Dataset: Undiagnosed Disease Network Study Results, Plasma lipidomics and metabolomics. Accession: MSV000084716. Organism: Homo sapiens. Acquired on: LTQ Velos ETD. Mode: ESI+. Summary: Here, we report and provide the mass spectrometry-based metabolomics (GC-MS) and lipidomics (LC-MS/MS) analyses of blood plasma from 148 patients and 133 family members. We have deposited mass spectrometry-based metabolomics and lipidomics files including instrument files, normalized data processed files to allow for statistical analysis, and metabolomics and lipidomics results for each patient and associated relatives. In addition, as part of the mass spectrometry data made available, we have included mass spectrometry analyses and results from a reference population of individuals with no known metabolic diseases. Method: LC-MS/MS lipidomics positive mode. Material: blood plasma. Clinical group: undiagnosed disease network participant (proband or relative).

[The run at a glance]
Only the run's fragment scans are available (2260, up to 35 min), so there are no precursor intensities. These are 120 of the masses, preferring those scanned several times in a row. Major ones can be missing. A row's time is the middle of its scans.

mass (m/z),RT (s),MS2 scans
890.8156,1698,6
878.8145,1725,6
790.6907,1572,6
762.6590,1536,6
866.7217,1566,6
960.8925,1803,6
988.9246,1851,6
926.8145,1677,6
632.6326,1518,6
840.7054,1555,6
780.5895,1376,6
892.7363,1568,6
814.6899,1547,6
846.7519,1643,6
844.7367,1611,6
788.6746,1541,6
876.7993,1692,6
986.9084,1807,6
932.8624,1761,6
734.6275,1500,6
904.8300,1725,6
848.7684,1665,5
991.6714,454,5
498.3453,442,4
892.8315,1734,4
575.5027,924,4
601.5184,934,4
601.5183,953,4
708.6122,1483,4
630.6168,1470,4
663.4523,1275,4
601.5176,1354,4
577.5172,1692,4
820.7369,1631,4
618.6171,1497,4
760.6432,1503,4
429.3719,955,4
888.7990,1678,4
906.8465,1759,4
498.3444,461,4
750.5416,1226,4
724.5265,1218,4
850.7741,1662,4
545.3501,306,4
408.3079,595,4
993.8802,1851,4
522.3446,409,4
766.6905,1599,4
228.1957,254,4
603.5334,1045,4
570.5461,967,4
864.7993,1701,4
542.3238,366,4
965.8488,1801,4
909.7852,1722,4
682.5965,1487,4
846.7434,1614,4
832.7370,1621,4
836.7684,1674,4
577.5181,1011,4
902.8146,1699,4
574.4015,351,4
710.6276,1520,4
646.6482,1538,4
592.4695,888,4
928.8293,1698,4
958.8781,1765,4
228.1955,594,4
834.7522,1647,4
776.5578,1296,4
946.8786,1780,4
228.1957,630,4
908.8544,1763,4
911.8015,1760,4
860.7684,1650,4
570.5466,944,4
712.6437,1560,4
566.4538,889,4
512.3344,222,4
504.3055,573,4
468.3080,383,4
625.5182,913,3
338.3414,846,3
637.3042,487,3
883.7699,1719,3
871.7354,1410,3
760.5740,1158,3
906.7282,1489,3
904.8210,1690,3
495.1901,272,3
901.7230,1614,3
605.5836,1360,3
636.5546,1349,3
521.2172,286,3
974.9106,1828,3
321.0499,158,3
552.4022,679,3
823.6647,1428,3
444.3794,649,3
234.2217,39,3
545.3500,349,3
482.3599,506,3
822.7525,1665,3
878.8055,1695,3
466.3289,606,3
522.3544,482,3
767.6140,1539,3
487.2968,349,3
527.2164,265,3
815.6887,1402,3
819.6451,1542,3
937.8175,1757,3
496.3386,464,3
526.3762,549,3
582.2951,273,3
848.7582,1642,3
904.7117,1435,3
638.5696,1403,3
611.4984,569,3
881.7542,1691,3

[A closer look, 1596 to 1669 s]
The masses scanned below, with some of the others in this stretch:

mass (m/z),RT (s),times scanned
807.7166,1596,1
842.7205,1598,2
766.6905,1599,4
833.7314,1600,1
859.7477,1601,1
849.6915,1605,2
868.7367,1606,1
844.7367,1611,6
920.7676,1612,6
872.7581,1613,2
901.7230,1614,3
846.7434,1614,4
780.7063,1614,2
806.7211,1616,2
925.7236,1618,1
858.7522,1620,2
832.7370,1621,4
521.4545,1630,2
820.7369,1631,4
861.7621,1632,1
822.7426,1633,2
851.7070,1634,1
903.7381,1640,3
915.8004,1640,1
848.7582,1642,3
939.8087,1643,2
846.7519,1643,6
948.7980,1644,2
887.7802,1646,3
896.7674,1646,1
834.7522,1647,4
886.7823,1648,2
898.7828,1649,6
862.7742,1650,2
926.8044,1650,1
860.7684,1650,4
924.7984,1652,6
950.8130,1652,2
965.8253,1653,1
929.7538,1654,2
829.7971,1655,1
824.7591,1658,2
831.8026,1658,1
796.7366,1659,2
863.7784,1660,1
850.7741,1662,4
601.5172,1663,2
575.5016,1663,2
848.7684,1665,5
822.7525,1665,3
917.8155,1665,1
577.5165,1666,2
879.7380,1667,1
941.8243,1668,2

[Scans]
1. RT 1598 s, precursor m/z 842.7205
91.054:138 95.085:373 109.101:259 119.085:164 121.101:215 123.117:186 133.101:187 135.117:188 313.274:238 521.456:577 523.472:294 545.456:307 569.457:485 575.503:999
Lipid: TG 50:5 (C53H92O6, [M+NH4]+).
Fragment ions:
- 91.054: C7H7+
- 95.085: C7H11+
- 109.101: C8H13+
- 119.085: C9H11+
- 121.101: C9H13+
- 123.117: C9H15+
- 133.101: C10H13+
- 135.117: C10H15+
- 313.274: C19H37O3+
- 521.456: C33H61O4+
- 523.472: C33H63O4+
- 545.456: C35H61O4+
- 569.457: C37H61O4+
- 575.503: C37H67O4+

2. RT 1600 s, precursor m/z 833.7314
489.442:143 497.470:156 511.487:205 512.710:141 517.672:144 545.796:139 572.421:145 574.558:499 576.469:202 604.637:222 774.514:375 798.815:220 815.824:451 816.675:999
Tentative composition C51H97N2O6+. Another ion of the same compound would help confirm this.

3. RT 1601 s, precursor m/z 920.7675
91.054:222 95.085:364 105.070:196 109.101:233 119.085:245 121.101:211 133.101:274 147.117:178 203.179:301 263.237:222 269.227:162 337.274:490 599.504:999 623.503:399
Lipid: TG 56:8 (C59H98O6, [M+NH4]+).
Fragment ions:
- 91.054: C7H7+
- 95.085: C7H11+
- 105.070: C8H9+
- 109.101: C8H13+
- 119.085: C9H11+
- 121.101: C9H13+
- 133.101: C10H13+
- 147.117: C11H15+
- 203.179: C15H23+
- 263.237: C18H31O+
- 269.227: C20H29+
- 337.274: C21H37O3+
- 599.504: C39H67O4+
- 623.503: C41H67O4+

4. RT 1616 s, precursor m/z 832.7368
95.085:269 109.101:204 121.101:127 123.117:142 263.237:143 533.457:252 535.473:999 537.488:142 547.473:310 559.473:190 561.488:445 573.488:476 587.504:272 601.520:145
Lipid: TG 49:3 (C52H94O6, [M+NH4]+).
Fragment ions:
- 95.085: C7H11+
- 109.101: C8H13+
- 121.101: C9H13+
- 123.117: C9H15+
- 263.237: C18H31O+
- 533.457: C34H61O4+
- 535.473: C34H63O4+
- 537.488: C34H65O4+
- 547.473: C35H63O4+
- 559.473: C36H63O4+
- 561.488: C36H65O4+
- 573.488: C37H65O4+
- 587.504: C38H67O4+
- 601.520: C39H69O4+

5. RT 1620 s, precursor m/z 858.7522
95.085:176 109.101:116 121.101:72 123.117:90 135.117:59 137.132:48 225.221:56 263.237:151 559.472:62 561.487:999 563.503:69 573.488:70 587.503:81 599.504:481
[M+NH4]+ of TG 51:4, C54H96O6 (rule-based lipid annotation). Sum composition; the individual chains are not resolved.
Fragment ions:
- 95.085: C7H11+
- 109.101: C8H13+
- 121.101: C9H13+
- 123.117: C9H15+
- 135.117: C10H15+
- 137.132: C10H17+
- 225.221: C15H29O+
- 263.237: C18H31O+
- 559.472: C36H63O4+
- 561.487: C36H65O4+
- 563.503: C36H67O4+
- 573.488: C37H65O4+
- 587.503: C38H67O4+
- 599.504: C39H67O4+

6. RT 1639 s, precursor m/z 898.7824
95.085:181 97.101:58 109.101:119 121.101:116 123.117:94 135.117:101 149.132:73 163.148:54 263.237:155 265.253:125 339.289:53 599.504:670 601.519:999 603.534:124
Lipid: TG 54:5 (C57H100O6, [M+NH4]+). Sum composition; the individual chains are not resolved.
Fragment ions:
- 95.085: C7H11+
- 97.101: C7H13+
- 109.101: C8H13+
- 121.101: C9H13+
- 123.117: C9H15+
- 135.117: C10H15+
- 149.132: C11H17+
- 163.148: C12H19+
- 263.237: C18H31O+
- 265.253: C18H33O+
- 339.289: C21H39O3+
- 599.504: C39H67O4+
- 601.519: C39H69O4+
- 603.534: C39H71O4+

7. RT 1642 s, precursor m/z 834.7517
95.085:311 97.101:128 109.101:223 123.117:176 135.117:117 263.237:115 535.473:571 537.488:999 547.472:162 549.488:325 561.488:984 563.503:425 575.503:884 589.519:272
Level 3: TG 49:2 | C52H96O6 | [M+NH4]+.
Fragment ions:
- 95.085: C7H11+
- 97.101: C7H13+
- 109.101: C8H13+
- 123.117: C9H15+
- 135.117: C10H15+
- 263.237: C18H31O+
- 535.473: C34H63O4+
- 537.488: C34H65O4+
- 547.472: C35H63O4+
- 549.488: C35H65O4+
- 561.488: C36H65O4+
- 563.503: C36H67O4+
- 575.503: C37H67O4+
- 589.519: C38H69O4+

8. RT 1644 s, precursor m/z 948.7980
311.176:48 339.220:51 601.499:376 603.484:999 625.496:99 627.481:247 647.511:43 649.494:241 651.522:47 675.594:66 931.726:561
Tentative composition C61H106NO6+. Confidence 0.82.
Fragment ions:
- 601.499: C42H65O2+
- 603.484: C37H65NO5+•
- 675.594: C43H79O5+

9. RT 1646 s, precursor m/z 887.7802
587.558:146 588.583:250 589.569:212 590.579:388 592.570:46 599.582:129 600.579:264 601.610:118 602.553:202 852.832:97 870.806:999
Tentative composition C55H103N2O6+. Another ion of the same compound would help confirm this.

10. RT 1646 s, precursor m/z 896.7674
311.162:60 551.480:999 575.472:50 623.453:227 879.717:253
Tentative composition C57H102NO6+.
Fragment ions:
- 551.480: C38H63O2+

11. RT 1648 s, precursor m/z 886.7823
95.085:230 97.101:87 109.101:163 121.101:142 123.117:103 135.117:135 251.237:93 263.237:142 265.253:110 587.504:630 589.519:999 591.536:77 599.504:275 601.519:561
Lipid: TG 53:4 (C56H100O6, [M+NH4]+). Sum composition; the individual chains are not resolved.
Fragment ions:
- 95.085: C7H11+
- 97.101: C7H13+
- 109.101: C8H13+
- 121.101: C9H13+
- 123.117: C9H15+
- 135.117: C10H15+
- 251.237: C17H31O+
- 263.237: C18H31O+
- 265.253: C18H33O+
- 587.504: C38H67O4+
- 589.519: C38H69O4+
- 591.536: C38H71O4+
- 599.504: C39H67O4+
- 601.519: C39H69O4+

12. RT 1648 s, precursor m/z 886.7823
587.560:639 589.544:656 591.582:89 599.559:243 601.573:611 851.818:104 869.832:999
Tentative composition C56H104NO6+.

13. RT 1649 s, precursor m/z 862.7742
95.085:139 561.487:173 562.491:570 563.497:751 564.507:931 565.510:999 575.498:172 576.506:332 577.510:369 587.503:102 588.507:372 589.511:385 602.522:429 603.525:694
The ion is C54H102NO6+. What was isolated is the M+2 isotope of that ion.

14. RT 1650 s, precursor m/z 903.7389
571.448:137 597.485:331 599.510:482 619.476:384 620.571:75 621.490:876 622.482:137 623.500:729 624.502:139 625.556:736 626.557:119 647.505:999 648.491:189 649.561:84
The ion is C57H100NaO6+. Confidence 0.93. Class: Glycerolipids. This scan alone may not settle the call.
Fragment ions:
- 571.448: C38H60NaO2+
- 621.490: C41H65O4+
- 625.556: C42H73O3+

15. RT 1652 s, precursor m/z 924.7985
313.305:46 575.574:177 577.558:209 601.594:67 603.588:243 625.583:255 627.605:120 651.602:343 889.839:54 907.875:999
Tentative composition C59H106NO6+.

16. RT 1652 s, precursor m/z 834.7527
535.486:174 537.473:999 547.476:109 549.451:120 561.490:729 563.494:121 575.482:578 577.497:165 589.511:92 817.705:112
Tentative composition C52H100NO6+. Confidence 0.83.
Fragment ions:
- 549.451: C34H61O5+
- 561.490: C36H65O4+

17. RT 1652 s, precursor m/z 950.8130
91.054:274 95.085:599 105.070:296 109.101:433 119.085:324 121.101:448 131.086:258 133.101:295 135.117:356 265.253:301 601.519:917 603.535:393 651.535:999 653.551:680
[M+NH4]+ of TG 58:7, C61H104O6 (rule-based lipid annotation). Sum composition; the individual chains are not resolved.
Fragment ions:
- 91.054: C7H7+
- 95.085: C7H11+
- 105.070: C8H9+
- 109.101: C8H13+
- 119.085: C9H11+
- 121.101: C9H13+
- 131.086: C10H11+
- 133.101: C10H13+
- 135.117: C10H15+
- 265.253: C18H33O+
- 601.519: C39H69O4+
- 603.535: C39H71O4+
- 651.535: C43H71O4+
- 653.551: C43H73O4+

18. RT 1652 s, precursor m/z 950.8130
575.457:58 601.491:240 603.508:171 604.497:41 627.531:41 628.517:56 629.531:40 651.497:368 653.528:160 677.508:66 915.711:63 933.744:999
Tentative composition C61H108NO6+. Some main peaks are unassigned, so the spectrum may be mixed.

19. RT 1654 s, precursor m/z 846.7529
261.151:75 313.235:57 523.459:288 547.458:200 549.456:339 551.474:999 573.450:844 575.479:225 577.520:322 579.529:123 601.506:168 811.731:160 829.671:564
The ion is C53H100NO6+. This scan alone may not settle the call. Some main peaks are unassigned, so the spectrum may be mixed.

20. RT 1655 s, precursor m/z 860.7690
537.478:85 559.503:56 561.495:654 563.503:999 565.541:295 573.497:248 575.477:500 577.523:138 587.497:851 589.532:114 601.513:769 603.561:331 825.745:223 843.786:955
The ion is C54H102NO6+.

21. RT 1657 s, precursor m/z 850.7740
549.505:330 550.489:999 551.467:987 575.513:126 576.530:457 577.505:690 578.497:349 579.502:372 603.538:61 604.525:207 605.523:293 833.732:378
Tentative composition C53H102NO6+. What was isolated is the M+2 isotope of that ion.

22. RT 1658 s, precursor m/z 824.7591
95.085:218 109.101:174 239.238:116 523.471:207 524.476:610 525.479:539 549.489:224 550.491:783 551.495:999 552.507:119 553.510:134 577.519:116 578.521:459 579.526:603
Tentative composition C51H100NO6+. What was isolated is the M+2 isotope of that ion.

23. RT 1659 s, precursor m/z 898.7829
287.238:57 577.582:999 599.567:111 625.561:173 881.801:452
The ion is C57H104NO6+. This scan alone may not settle the call.

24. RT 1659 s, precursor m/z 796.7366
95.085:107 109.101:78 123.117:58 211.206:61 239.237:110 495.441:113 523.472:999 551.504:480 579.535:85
[M+NH4]+ of TG 46:0, C49H94O6 (rule-based lipid annotation).
Fragment ions:
- 95.085: C7H11+
- 109.101: C8H13+
- 123.117: C9H15+
- 211.206: C14H27O+
- 239.237: C16H31O+
- 495.441: C31H59O4+
- 523.472: C33H63O4+
- 551.504: C35H67O4+
- 579.535: C37H71O4+

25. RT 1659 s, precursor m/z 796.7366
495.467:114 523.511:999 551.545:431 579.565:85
Tentative composition C49H98NO6+. This scan alone may not settle the call.

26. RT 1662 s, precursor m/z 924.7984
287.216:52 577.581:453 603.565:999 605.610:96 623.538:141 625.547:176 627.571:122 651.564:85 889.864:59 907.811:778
The ion is C59H106NO6+. This scan alone may not settle the call.

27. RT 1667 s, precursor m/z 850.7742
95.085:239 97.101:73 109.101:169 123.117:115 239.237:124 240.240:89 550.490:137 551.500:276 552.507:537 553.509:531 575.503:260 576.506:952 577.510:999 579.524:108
The ion is C53H102NO6+. What was isolated is the M+2 isotope of that ion.

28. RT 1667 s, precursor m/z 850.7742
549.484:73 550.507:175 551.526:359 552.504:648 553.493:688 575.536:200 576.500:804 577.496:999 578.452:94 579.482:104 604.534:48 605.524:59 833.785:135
The ion is C53H102NO6+. What was isolated is the M+2 isotope of that ion.

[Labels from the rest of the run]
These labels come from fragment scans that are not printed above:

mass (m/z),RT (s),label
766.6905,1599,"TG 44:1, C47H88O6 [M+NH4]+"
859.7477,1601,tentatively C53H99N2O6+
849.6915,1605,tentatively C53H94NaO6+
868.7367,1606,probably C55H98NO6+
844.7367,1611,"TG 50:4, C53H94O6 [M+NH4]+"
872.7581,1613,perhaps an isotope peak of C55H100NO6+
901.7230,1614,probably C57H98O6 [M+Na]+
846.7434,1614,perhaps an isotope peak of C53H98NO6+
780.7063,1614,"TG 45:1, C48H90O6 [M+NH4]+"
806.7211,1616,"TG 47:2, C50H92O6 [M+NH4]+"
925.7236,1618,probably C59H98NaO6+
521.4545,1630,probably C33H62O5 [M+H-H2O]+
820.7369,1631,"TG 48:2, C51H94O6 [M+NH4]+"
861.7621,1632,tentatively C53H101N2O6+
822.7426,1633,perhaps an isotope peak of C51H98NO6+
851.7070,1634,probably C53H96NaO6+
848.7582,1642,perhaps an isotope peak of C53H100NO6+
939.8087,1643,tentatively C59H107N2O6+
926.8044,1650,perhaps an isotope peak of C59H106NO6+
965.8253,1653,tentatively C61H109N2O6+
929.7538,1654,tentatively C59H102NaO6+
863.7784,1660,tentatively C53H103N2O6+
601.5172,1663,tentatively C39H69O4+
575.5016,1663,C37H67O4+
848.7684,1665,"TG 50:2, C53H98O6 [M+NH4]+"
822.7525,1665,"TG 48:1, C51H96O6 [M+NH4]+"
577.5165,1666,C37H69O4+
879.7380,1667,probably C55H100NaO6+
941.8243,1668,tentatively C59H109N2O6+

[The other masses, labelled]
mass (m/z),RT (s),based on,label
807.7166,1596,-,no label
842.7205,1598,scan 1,"TG 50:5, C53H92O6 [M+NH4]+"
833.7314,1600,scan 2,tentatively C51H97N2O6+
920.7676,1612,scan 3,"TG 56:8, C59H98O6 [M+NH4]+"
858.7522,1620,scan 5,"TG 51:4, C54H96O6 [M+NH4]+"
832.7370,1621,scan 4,"TG 49:3, C52H94O6 [M+NH4]+"
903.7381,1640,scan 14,probably C57H100NaO6+
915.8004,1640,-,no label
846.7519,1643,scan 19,probably C53H100NO6+ (the spectrum may be mixed)
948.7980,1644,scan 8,tentatively C61H106NO6+
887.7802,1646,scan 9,tentatively C55H103N2O6+
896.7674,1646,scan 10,tentatively C57H102NO6+
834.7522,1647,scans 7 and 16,"TG 49:2, C52H96O6 [M+NH4]+"
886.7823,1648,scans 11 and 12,"TG 53:4, C56H100O6 [M+NH4]+"
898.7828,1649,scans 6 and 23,"TG 54:5, C57H100O6 [M+NH4]+"
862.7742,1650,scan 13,perhaps an isotope peak of C54H102NO6+
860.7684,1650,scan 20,probably C54H102NO6+
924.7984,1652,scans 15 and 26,tentatively C59H106NO6+
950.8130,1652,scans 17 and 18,"TG 58:7, C61H104O6 [M+NH4]+"
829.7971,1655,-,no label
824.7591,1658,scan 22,perhaps an isotope peak of C51H100NO6+
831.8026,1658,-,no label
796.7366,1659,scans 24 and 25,"TG 46:0, C49H94O6 [M+NH4]+"
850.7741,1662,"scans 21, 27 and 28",perhaps an isotope peak of C53H102NO6+
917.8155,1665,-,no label